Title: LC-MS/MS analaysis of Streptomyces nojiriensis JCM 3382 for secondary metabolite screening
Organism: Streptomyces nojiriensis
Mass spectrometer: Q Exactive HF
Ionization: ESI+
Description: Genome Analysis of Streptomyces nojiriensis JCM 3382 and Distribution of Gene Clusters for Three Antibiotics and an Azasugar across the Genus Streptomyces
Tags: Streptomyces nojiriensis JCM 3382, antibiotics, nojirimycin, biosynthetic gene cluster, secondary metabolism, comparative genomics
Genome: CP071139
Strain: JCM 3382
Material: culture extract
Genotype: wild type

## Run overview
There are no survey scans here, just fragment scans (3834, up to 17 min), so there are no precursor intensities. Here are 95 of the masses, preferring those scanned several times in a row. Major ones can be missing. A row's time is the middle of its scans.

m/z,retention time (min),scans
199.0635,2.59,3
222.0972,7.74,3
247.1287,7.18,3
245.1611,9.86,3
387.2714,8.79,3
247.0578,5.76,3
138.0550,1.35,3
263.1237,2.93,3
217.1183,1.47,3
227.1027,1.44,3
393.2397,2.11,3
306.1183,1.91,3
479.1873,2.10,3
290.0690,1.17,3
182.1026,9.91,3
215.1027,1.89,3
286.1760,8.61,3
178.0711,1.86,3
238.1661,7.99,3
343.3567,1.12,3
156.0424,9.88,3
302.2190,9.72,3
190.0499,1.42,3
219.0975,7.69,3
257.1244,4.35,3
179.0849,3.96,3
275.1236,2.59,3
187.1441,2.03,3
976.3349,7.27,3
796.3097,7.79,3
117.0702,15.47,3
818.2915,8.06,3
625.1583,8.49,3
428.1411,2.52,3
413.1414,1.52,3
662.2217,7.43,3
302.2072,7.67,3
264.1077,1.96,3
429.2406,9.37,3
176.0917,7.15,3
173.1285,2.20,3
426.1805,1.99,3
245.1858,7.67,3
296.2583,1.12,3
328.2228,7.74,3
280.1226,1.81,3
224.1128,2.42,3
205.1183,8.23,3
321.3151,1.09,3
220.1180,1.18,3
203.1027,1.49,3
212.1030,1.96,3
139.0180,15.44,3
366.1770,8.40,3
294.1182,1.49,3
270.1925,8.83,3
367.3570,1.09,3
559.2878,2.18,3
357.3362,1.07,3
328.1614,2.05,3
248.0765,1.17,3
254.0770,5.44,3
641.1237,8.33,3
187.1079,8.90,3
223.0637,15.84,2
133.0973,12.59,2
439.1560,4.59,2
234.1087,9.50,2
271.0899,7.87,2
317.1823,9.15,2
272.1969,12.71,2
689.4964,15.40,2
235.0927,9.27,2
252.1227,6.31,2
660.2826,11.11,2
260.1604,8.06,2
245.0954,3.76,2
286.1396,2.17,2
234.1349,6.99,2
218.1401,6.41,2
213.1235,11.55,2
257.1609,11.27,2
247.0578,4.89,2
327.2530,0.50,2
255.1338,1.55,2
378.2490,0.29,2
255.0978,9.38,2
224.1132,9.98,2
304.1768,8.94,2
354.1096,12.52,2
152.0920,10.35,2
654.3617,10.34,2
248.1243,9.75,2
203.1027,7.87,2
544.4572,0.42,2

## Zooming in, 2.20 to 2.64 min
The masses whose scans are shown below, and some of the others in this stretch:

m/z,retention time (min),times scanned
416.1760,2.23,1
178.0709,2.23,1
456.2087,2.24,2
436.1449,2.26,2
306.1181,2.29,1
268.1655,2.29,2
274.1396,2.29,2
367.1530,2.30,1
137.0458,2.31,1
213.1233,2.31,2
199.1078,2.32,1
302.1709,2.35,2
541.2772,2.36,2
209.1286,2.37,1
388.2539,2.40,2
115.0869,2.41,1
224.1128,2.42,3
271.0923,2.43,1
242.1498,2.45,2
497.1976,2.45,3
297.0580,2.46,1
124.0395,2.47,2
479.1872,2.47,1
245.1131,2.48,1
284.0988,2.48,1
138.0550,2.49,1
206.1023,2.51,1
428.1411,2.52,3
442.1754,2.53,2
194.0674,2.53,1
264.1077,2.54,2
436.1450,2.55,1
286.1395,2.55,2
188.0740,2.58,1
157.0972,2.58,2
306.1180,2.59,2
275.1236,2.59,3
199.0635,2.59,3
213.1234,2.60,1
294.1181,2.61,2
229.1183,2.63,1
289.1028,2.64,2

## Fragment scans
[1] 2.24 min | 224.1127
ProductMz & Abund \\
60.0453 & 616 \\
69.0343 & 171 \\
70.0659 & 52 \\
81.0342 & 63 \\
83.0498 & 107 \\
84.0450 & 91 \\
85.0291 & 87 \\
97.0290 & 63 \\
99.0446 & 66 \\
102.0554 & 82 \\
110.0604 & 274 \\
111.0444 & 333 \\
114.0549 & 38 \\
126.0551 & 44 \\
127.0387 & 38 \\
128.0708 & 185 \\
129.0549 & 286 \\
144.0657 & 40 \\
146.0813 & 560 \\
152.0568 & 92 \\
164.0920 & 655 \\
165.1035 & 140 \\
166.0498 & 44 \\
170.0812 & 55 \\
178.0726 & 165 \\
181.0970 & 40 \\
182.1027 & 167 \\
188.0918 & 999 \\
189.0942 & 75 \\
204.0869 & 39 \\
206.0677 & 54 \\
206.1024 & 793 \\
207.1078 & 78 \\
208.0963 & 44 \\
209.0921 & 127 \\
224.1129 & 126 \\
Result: Ion C8H18NO6+, likely [M+H]+ of C8H17NO6; structure open. Confidence 0.97. Likely class: Organooxygen compounds.
Annotated peaks:
60.0453: C2H6NO+
69.0343: C4H5O+
70.0659: C4H8N+
81.0342: C5H5O+
83.0498: C5H7O+
84.0450: C4H6NO+
85.0291: C4H5O2+
97.0290: C5H5O2+
99.0446: C5H7O2+
102.0554: C4H8NO2+
110.0604: C6H8NO+
111.0444: C6H7O2+
126.0551: C6H8NO2+
128.0708: C6H10NO2+
129.0549: C6H9O3+
144.0657: C6H10NO3+
146.0813: C6H12NO3+ (loss of C2H6O3)
164.0920: C6H14NO4+ (loss of C2H4O2)
170.0812: C8H12NO3+ (loss of 3 H2O)
182.1027: C6H16NO5+ (loss of C2H2O)
188.0918: C8H14NO4+ (loss of 2 H2O)
206.1024: C8H16NO5+ (loss of H2O)
224.1129: C8H18NO6+ (precursor)
Ranked candidates for C8H17NO6 [M+H]+:
45% N-(1,3,4,5,6-pentahydroxyhexan-2-yl)acetamide, CC(=O)NC(CO)C(O)C(O)C(O)CO
10% N-[(2S,3R,4R,5R)-2,3,4,5,6-pentahydroxyhexyl]acetamide, CC(=O)NCC(O)C(O)C(O)C(O)CO
4% CC(=O)NC(CO)C(O)C(CO)OCO
41% something else

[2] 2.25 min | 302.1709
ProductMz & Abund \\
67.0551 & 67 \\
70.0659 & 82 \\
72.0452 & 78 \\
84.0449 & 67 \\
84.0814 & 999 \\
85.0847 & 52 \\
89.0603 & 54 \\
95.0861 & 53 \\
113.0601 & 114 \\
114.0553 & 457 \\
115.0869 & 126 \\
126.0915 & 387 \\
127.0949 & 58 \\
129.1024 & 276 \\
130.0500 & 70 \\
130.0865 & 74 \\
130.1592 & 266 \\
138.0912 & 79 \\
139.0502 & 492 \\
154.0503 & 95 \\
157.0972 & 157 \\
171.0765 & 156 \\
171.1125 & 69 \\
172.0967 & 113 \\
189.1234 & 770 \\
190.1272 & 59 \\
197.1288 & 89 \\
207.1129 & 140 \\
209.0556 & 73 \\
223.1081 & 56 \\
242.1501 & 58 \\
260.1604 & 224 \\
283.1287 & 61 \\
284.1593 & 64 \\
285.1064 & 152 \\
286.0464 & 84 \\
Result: Ion C13H24N3O5+, likely [M+H]+ of C13H23N3O5; structure open. Confidence 0.99. Likely class: Carboxylic acids and derivatives.
Annotated peaks:
67.0551: C5H7+
70.0659: C4H8N+
72.0452: C3H6NO+
84.0449: C4H6NO+
84.0814: C5H10N+
89.0603: C4H9O2+
95.0861: C7H11+
113.0601: C6H9O2+
114.0553: C5H8NO2+
115.0869: C5H11N2O+
126.0915: C7H12NO+
129.1024: C6H13N2O+
130.0500: C5H8NO3+
130.0865: C6H12NO2+
130.1592: C8H20N+
138.0912: C8H12NO+
139.0502: C6H7N2O2+
154.0503: C7H8NO3+
157.0972: C7H13N2O2+
171.0765: C7H11N2O3+
171.1125: C8H15N2O2+
172.0967: C8H14NO3+
189.1234: C8H17N2O3+
197.1288: C10H17N2O2+
207.1129: C11H15N2O2+
223.1081: C11H15N2O3+
242.1501: C11H20N3O3+ (loss of C2H4O2)
260.1604: C11H22N3O4+ (loss of C2H2O)

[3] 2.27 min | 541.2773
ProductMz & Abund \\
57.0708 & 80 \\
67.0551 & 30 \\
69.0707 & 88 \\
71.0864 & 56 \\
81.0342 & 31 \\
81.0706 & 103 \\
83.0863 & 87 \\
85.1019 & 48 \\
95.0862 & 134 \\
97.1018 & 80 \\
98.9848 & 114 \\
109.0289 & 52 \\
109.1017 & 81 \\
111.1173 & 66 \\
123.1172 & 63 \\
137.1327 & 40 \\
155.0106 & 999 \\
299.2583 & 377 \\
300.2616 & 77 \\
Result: A weak lead: LPI 15:0, C24H47O12P, [M+H-H2O]+. Confidence 0.67.
Annotated peaks:
57.0708: C4H9+
69.0707: C5H9+
71.0864: C5H11+
81.0706: C6H9+
83.0863: C6H11+
85.1019: C6H13+
95.0862: C7H11+
97.1018: C7H13+
98.9848: H4O4P+
109.0289: C6H5O2+
109.1017: C8H13+
111.1173: C8H15+
123.1172: C9H15+
137.1327: C10H17+
155.0106: C3H8O5P+
299.2583: C18H35O3+

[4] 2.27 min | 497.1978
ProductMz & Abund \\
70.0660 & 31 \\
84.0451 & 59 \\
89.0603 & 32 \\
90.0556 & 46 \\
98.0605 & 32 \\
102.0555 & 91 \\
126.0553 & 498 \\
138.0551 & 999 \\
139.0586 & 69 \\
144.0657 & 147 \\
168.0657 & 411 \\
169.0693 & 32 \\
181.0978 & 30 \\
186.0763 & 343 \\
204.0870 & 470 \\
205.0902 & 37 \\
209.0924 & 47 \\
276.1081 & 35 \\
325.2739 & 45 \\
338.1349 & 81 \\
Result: [M+H]+, C19H32N2O13, CC(=O)NC1C(OC2C(CO)OC(O)C(NC(C)=O)C2OC(C)C(=O)O)OC(CO)C(O)C1O, (NAG)(NAM)-None [level 2]. Belongs to Organic oxygen compounds / Organooxygen compounds.
Annotated peaks:
84.0451: C4H6NO+
98.0605: C5H8NO+
126.0553: C6H8NO2+
138.0551: C7H8NO2+
144.0657: C6H10NO3+
168.0657: C8H10NO3+
186.0763: C8H12NO4+
204.0870: C8H14NO5+ HexNAc oxonium
276.1081: C11H18NO7+

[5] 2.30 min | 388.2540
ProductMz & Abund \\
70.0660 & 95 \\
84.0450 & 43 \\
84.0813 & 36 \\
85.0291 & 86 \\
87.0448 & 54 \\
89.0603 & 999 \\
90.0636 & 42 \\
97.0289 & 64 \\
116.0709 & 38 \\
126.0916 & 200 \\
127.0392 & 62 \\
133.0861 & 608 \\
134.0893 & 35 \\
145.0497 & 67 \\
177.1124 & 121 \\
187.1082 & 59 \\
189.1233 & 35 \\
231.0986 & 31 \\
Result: The ion is C16H38NO9+. Confidence 1.00. Likely class: Organooxygen compounds.
Annotated peaks:
85.0291: C4H5O2+
87.0448: C4H7O2+
89.0603: C4H9O2+
97.0289: C5H5O2+
127.0392: C6H7O3+
133.0861: C6H13O3+
145.0497: C6H9O4+
177.1124: C8H17O4+

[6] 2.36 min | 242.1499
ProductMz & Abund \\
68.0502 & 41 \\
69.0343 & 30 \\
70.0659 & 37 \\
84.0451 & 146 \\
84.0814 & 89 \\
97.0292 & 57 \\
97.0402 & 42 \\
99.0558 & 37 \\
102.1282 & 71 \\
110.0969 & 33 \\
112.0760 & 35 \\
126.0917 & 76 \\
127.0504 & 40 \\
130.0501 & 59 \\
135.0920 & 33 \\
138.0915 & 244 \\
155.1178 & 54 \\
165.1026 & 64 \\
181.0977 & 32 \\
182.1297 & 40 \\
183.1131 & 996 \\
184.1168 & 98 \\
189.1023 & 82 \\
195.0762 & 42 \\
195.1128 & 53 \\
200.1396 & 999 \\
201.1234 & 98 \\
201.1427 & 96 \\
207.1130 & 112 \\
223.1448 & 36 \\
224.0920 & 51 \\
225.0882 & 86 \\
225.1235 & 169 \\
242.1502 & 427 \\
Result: The ion is C11H20N3O3+. Confidence 0.95.
Annotated peaks:
68.0502: C4H6N+
84.0451: C4H6NO+
84.0814: C5H10N+
97.0292: C5H5O2+
97.0402: C4H5N2O+
102.1282: C6H16N+
126.0917: C7H12NO+
130.0501: C5H8NO3+
138.0915: C8H12NO+
155.1178: C8H15N2O+ (loss of C3H5NO2)
165.1026: C9H13N2O+ (loss of C2H7NO2)
183.1131: C9H15N2O2+ (loss of C2H5NO)
189.1023: C11H13N2O+ (loss of 2 H2O + NH3)
195.1128: C10H15N2O2+ (loss of CH5NO)
200.1396: C9H18N3O2+ (loss of C2H2O)
201.1234: C9H17N2O3+ (loss of C2H3N)
207.1130: C11H15N2O2+ (loss of H2O + NH3)
225.1235: C11H17N2O3+ (loss of NH3)
242.1502: C11H20N3O3+ (precursor)

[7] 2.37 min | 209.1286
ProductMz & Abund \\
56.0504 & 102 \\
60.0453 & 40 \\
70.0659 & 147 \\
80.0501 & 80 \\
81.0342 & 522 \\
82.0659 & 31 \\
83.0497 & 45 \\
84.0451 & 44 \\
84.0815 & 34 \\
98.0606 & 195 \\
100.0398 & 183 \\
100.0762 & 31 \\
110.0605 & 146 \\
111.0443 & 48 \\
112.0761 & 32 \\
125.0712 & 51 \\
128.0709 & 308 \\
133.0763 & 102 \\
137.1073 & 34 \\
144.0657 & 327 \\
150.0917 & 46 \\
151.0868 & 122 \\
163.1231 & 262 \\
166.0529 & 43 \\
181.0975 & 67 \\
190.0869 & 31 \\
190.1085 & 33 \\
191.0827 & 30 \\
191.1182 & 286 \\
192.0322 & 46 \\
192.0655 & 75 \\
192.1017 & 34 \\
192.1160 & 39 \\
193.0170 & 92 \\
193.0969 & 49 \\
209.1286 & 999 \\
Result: Ion formula probably C11H17N2O2+. Confidence 0.64.
Annotated peaks:
56.0504: C3H6N+
60.0453: C2H6NO+
70.0659: C4H8N+
80.0501: C5H6N+
81.0342: C5H5O+
82.0659: C5H8N+
83.0497: C5H7O+
84.0451: C4H6NO+
84.0815: C5H10N+
98.0606: C5H8NO+
100.0398: C4H6NO2+
100.0762: C5H10NO+
110.0605: C6H8NO+ (loss of C5H9NO)
111.0443: C6H7O2+ (loss of C5H10N2)
112.0761: C6H10NO+ (loss of C5H7NO)
125.0712: C6H9N2O+ (loss of C5H8O)
128.0709: C6H10NO2+ (loss of C5H7N)
133.0763: C8H9N2+ (loss of C3H8O2)
137.1073: C8H13N2+ (loss of C3H4O2)
150.0917: C9H12NO+ (loss of C2H5NO)
151.0868: C8H11N2O+ (loss of C3H6O)
163.1231: C10H15N2+ (loss of CH2O2)
181.0975: C9H13N2O2+ (loss of C2H4)
191.1182: C11H15N2O+ (loss of H2O)
192.1017: C11H14NO2+ (loss of NH3)
193.0969: C10H13N2O2+ (loss of CH4)
209.1286: C11H17N2O2+ (precursor)

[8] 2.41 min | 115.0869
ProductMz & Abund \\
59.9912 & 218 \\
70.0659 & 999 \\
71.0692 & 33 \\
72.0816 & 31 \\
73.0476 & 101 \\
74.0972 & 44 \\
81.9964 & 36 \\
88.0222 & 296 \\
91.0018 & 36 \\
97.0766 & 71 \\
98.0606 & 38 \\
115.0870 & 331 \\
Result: Ion C5H11N2O+, likely [M+H]+ of C5H10N2O; structure open. Confidence 0.87.
Annotated peaks:
70.0659: C4H8N+ (loss of CH3NO)
97.0766: C5H9N2+ (loss of H2O)
115.0870: C5H11N2O+ (precursor)

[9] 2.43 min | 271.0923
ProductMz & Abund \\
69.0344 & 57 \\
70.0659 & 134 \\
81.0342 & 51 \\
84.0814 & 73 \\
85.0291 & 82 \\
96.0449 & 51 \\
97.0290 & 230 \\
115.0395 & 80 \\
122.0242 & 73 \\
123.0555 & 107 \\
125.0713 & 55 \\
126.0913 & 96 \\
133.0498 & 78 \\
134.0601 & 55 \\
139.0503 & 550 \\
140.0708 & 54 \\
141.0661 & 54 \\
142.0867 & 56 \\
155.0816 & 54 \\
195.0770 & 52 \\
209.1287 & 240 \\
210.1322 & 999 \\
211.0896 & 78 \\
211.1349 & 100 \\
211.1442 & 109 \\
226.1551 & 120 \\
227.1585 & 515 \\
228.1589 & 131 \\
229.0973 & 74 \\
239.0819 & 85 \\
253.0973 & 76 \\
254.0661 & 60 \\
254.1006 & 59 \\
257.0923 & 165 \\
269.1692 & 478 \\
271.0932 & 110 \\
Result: The ion is C11H15N2O6+. This scan alone may not settle the call. Some main peaks are unassigned, so the spectrum may be mixed.

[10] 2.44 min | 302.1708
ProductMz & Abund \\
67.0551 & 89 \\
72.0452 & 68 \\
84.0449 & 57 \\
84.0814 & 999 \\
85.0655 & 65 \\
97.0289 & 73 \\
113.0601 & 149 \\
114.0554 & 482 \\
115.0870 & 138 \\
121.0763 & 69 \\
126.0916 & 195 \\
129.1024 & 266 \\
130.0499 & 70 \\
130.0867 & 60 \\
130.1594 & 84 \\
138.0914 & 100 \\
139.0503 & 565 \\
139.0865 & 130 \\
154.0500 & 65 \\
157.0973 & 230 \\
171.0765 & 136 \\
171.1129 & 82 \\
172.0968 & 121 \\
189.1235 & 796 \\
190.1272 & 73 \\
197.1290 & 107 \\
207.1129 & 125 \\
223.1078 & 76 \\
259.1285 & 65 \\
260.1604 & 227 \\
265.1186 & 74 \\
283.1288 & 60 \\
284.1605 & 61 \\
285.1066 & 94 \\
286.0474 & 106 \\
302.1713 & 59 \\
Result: Ion C13H24N3O5+, likely [M+H]+ of C13H23N3O5; structure open. Confidence 0.99. Likely class: Carboxylic acids and derivatives.
Annotated peaks:
67.0551: C5H7+
72.0452: C3H6NO+
84.0449: C4H6NO+
84.0814: C5H10N+
85.0655: C5H9O+
97.0289: C5H5O2+
113.0601: C6H9O2+
114.0554: C5H8NO2+
115.0870: C5H11N2O+
121.0763: C7H9N2+
126.0916: C7H12NO+
129.1024: C6H13N2O+
130.0499: C5H8NO3+
130.0867: C6H12NO2+
130.1594: C8H20N+
138.0914: C8H12NO+
139.0503: C6H7N2O2+
139.0865: C7H11N2O+
154.0500: C7H8NO3+
157.0973: C7H13N2O2+
171.0765: C7H11N2O3+
171.1129: C8H15N2O2+
172.0968: C8H14NO3+
189.1235: C8H17N2O3+
197.1290: C10H17N2O2+
207.1129: C11H15N2O2+
223.1078: C11H15N2O3+
260.1604: C11H22N3O4+ (loss of C2H2O)
284.1605: C13H22N3O4+ (loss of H2O)
302.1713: C13H24N3O5+ (precursor)

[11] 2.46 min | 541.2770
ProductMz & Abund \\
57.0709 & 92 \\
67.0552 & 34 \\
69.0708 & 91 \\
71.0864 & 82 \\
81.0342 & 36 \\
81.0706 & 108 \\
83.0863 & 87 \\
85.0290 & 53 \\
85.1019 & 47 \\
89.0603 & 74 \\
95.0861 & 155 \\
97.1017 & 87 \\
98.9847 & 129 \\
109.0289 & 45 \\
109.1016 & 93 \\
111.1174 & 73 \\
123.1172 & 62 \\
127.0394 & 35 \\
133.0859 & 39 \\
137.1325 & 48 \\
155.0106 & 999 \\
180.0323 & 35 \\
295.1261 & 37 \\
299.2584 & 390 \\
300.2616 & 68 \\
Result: A weak lead: LPI 15:0, C24H47O12P, [M+H-H2O]+. Confidence 0.66.
Annotated peaks:
57.0709: C4H9+
69.0708: C5H9+
71.0864: C5H11+
81.0706: C6H9+
83.0863: C6H11+
85.0290: C4H5O2+
85.1019: C6H13+
89.0603: C4H9O2+
95.0861: C7H11+
97.1017: C7H13+
98.9847: H4O4P+
109.0289: C6H5O2+
109.1016: C8H13+
111.1174: C8H15+
123.1172: C9H15+
137.1325: C10H17+
155.0106: C3H8O5P+
299.2584: C18H35O3+

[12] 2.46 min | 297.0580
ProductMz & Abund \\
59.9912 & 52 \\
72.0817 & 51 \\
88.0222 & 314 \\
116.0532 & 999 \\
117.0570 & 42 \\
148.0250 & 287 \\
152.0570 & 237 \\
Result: Tentative: Disulfiram (C10H20N2S4, [M+H]+), CCN(CC)C(=S)SSC(=S)N(CC)CC, or a close isomer. Compound class: Organic nitrogen compounds / Organonitrogen compounds.

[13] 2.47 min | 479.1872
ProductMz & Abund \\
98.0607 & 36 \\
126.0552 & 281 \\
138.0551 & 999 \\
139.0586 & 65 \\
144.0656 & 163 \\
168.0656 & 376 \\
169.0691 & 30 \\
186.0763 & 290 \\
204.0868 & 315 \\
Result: Likely (NAG)(NAM)-None, CC(=O)NC1C(OC2C(CO)OC(O)C(NC(C)=O)C2OC(C)C(=O)O)OC(CO)C(O)C1O or a close isomer (C19H32N2O13, [M+H-H2O]+). Confidence 0.82. Likely class: Organooxygen compounds.
Annotated peaks:
126.0552: C6H8NO2+
138.0551: C7H8NO2+
144.0656: C6H10NO3+
168.0656: C8H10NO3+
186.0763: C8H12NO4+
204.0868: C8H14NO5+
Ranked candidates:
48% (NAG)(NAM)-None, CC(=O)NC1C(OC2C(CO)OC(O)C(NC(C)=O)C2OC(C)C(=O)O)OC(CO)C(O)C1O as [M+H-H2O]+
7% (NAG)(anNAM)-None, CC(=O)NC1C(OC2C3COC(O3)C(NC(C)=O)C2OC(C)C(=O)O)OC(CO)C(O)C1O as [M+H]+
7% beta-MurNAc-(1->4)-GlcpNAc, CC(=O)NC1C(O)OC(CO)C(OC2OC(CO)C(O)C(OC(C)C(=O)O)C2NC(C)=O)C1O as [M+H-H2O]+
3% CC(=O)NC1C(OC(=O)C(C)OC2C(O)C(CO)OC(O)C2NC(C)=O)OC(CO)C(O)C1O as [M+H-H2O]+
35% something else

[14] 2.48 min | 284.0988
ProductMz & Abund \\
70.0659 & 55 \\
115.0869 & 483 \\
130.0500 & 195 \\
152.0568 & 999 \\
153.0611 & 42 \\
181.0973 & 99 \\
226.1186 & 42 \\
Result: Ion C10H14N5O5+, likely [M+H]+ of C10H13N5O5; structure open. Confidence 0.75.
Annotated peaks:
70.0659: C4H8N+
115.0869: C5H11N2O+
130.0500: C5H8NO3+
152.0568: C5H6N5O+
181.0973: C9H13N2O2+
Ranked candidates for C10H13N5O5 [M+H]+:
35% Guanosine, Nc1nc2c(ncn2C2OC(CO)C(O)C2O)c(=O)[nH]1
65% something else

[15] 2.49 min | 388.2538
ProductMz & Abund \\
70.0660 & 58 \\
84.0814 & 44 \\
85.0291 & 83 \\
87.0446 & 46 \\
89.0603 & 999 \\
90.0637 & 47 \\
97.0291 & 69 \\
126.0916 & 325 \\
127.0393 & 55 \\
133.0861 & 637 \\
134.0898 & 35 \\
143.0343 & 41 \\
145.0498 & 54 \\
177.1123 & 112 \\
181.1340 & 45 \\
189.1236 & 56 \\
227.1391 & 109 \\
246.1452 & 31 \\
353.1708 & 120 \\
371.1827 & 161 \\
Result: Ion formula probably C16H38NO9+. Confidence 0.75.
Annotated peaks:
85.0291: C4H5O2+
87.0446: C4H7O2+
89.0603: C4H9O2+
97.0291: C5H5O2+
127.0393: C6H7O3+
133.0861: C6H13O3+
143.0343: C6H7O4+
145.0498: C6H9O4+
177.1123: C8H17O4+

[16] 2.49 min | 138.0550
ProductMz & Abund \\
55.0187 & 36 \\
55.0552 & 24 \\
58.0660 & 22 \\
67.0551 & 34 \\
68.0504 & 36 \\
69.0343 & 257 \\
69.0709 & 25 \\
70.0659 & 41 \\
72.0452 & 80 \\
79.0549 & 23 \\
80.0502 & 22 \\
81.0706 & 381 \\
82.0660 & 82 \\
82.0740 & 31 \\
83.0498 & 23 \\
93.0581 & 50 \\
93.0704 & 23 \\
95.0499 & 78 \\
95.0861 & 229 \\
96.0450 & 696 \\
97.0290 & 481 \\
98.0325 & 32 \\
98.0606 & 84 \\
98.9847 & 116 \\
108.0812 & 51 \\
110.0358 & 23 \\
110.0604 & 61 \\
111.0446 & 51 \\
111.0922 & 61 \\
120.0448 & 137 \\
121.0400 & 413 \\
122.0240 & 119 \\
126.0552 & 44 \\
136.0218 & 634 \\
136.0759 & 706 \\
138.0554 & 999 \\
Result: Ion formula probably C7H8NO2+.

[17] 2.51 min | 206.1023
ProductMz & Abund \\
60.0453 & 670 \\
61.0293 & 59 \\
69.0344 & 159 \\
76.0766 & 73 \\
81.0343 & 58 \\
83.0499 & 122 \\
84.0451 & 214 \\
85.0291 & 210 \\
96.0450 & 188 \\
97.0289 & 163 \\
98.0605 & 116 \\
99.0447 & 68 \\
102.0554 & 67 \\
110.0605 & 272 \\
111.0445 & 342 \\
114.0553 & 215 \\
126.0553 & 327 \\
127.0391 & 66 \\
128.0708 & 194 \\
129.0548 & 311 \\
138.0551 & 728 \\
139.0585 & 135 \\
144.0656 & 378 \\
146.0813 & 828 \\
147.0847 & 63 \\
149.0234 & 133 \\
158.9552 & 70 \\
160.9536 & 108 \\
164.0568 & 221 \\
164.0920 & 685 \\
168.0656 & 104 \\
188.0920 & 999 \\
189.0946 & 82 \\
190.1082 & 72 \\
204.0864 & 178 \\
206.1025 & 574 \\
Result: The ion is C8H16NO5+. Confidence 0.99.
Annotated peaks:
60.0453: C2H6NO+
61.0293: C2H5O2+
69.0344: C4H5O+
76.0766: C3H10NO+
81.0343: C5H5O+
83.0499: C5H7O+
84.0451: C4H6NO+
85.0291: C4H5O2+
96.0450: C5H6NO+
97.0289: C5H5O2+
98.0605: C5H8NO+
99.0447: C5H7O2+
102.0554: C4H8NO2+
110.0605: C6H8NO+
111.0445: C6H7O2+
114.0553: C5H8NO2+ (loss of C3H8O3)
126.0553: C6H8NO2+
127.0391: C6H7O3+
128.0708: C6H10NO2+ (loss of C2H6O3)
129.0548: C6H9O3+ (loss of C2H7NO2)
138.0551: C7H8NO2+
144.0656: C6H10NO3+ (loss of C2H6O2)
146.0813: C6H12NO3+ (loss of C2H4O2)
164.0568: C5H10NO5+ (loss of C3H6)
164.0920: C6H14NO4+ (loss of C2H2O)
188.0920: C8H14NO4+ (loss of H2O)
206.1025: C8H16NO5+ (precursor)
Ranked candidates:
16% 1-Deoxy-N-acetylglucosamine, CC(=O)NC1COC(CO)C(O)C1O as [M+H]+
11% N-(1,3,4,5,6-pentahydroxyhexan-2-yl)acetamide, CC(=O)NC(CO)C(O)C(O)C(O)CO as [M+H-H2O]+
5% 2-(Acetylamino)-2,6-Dideoxy-Alpha-Galactopyranose, CC(=O)NC1C(O)OC(C)C(O)C1O as [M+H]+
5% CC(=O)NC1C(O)COC(CO)C1O as [M+H]+
3% CC(=O)NCC1OC(CO)C(O)C1O as [M+H]+
60% something else

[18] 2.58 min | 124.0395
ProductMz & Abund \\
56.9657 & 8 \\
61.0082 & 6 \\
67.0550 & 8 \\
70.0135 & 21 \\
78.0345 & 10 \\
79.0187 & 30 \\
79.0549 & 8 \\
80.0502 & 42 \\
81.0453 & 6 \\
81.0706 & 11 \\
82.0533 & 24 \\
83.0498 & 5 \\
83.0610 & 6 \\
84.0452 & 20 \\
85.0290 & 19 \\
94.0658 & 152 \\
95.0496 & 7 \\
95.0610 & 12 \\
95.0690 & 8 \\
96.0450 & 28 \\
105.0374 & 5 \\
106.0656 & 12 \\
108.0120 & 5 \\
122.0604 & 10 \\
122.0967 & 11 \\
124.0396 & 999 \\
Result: Ion formula probably C6H6NO2+. The call may need more than this one scan.

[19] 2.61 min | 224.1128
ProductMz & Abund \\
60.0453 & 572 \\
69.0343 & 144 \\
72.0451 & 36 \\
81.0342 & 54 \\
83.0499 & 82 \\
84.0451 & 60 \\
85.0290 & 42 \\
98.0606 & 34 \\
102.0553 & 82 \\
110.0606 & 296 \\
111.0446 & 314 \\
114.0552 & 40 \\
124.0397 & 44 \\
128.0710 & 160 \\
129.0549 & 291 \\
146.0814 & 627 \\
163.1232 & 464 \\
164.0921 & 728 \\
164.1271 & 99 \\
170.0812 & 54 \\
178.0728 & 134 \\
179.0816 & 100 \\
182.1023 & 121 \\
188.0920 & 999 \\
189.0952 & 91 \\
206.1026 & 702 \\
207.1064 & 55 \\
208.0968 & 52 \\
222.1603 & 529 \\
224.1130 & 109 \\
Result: Ion C8H18NO6+, likely [M+H]+ of C8H17NO6; structure open. Confidence 0.96. Likely class: Organooxygen compounds.
Annotated peaks:
60.0453: C2H6NO+
69.0343: C4H5O+
81.0342: C5H5O+
83.0499: C5H7O+
84.0451: C4H6NO+
85.0290: C4H5O2+
102.0553: C4H8NO2+
110.0606: C6H8NO+
111.0446: C6H7O2+
114.0552: C5H8NO2+
124.0397: C6H6NO2+
128.0710: C6H10NO2+
129.0549: C6H9O3+
146.0814: C6H12NO3+ (loss of C2H6O3)
164.0921: C6H14NO4+ (loss of C2H4O2)
170.0812: C8H12NO3+ (loss of 3 H2O)
182.1023: C6H16NO5+ (loss of C2H2O)
188.0920: C8H14NO4+ (loss of 2 H2O)
206.1026: C8H16NO5+ (loss of H2O)
224.1130: C8H18NO6+ (precursor)
Ranked candidates for C8H17NO6 [M+H]+:
45% N-(1,3,4,5,6-pentahydroxyhexan-2-yl)acetamide, CC(=O)NC(CO)C(O)C(O)C(O)CO
10% N-[(2S,3R,4R,5R)-2,3,4,5,6-pentahydroxyhexyl]acetamide, CC(=O)NCC(O)C(O)C(O)C(O)CO
4% CC(=O)NC(CO)C(O)C(CO)OCO
41% something else

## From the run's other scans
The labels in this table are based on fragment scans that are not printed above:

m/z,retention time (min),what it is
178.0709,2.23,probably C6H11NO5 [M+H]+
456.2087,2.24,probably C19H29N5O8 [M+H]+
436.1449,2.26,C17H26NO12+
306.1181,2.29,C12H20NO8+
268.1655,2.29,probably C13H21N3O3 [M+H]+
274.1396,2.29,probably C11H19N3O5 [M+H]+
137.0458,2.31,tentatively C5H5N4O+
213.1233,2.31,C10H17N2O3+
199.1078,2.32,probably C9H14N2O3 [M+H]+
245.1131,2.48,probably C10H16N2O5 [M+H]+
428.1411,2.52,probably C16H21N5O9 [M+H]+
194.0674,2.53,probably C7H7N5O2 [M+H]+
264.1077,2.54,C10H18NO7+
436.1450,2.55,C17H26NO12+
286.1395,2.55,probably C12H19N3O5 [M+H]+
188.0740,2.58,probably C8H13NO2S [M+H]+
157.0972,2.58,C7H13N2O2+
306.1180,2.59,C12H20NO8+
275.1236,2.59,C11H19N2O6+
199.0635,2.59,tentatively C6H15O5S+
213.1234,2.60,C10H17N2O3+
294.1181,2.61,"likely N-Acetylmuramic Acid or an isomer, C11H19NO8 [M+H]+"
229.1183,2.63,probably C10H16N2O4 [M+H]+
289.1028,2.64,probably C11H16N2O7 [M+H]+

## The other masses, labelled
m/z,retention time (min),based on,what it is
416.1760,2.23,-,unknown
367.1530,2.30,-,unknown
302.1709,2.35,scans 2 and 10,probably C13H23N3O5 [M+H]+
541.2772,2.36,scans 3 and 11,"tentatively LPI 15:0, C24H47O12P [M+H-H2O]+"
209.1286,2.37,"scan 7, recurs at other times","tentatively C11H17N2O2+ (perhaps background, or a peak's tail)"
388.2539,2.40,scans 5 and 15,C16H38NO9+
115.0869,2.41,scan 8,probably C5H10N2O [M+H]+
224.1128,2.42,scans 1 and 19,probably C8H17NO6 [M+H]+
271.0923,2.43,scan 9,probably C11H15N2O6+ (the spectrum may be mixed)
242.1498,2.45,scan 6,C11H20N3O3+
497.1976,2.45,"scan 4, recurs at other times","putatively (NAG)(NAM)-None, C19H32N2O13 [M+H]+ (perhaps background, or a peak's tail)"
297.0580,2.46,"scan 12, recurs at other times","tentatively Disulfiram or an isomer, C10H20N2S4 [M+H]+ (perhaps background, or a peak's tail)"
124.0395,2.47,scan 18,tentatively C6H6NO2+
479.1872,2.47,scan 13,"likely (NAG)(NAM)-None or an isomer, C19H32N2O13 [M+H-H2O]+"
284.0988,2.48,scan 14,probably C10H13N5O5 [M+H]+
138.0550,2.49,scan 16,tentatively C7H8NO2+
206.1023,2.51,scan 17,C8H16NO5+
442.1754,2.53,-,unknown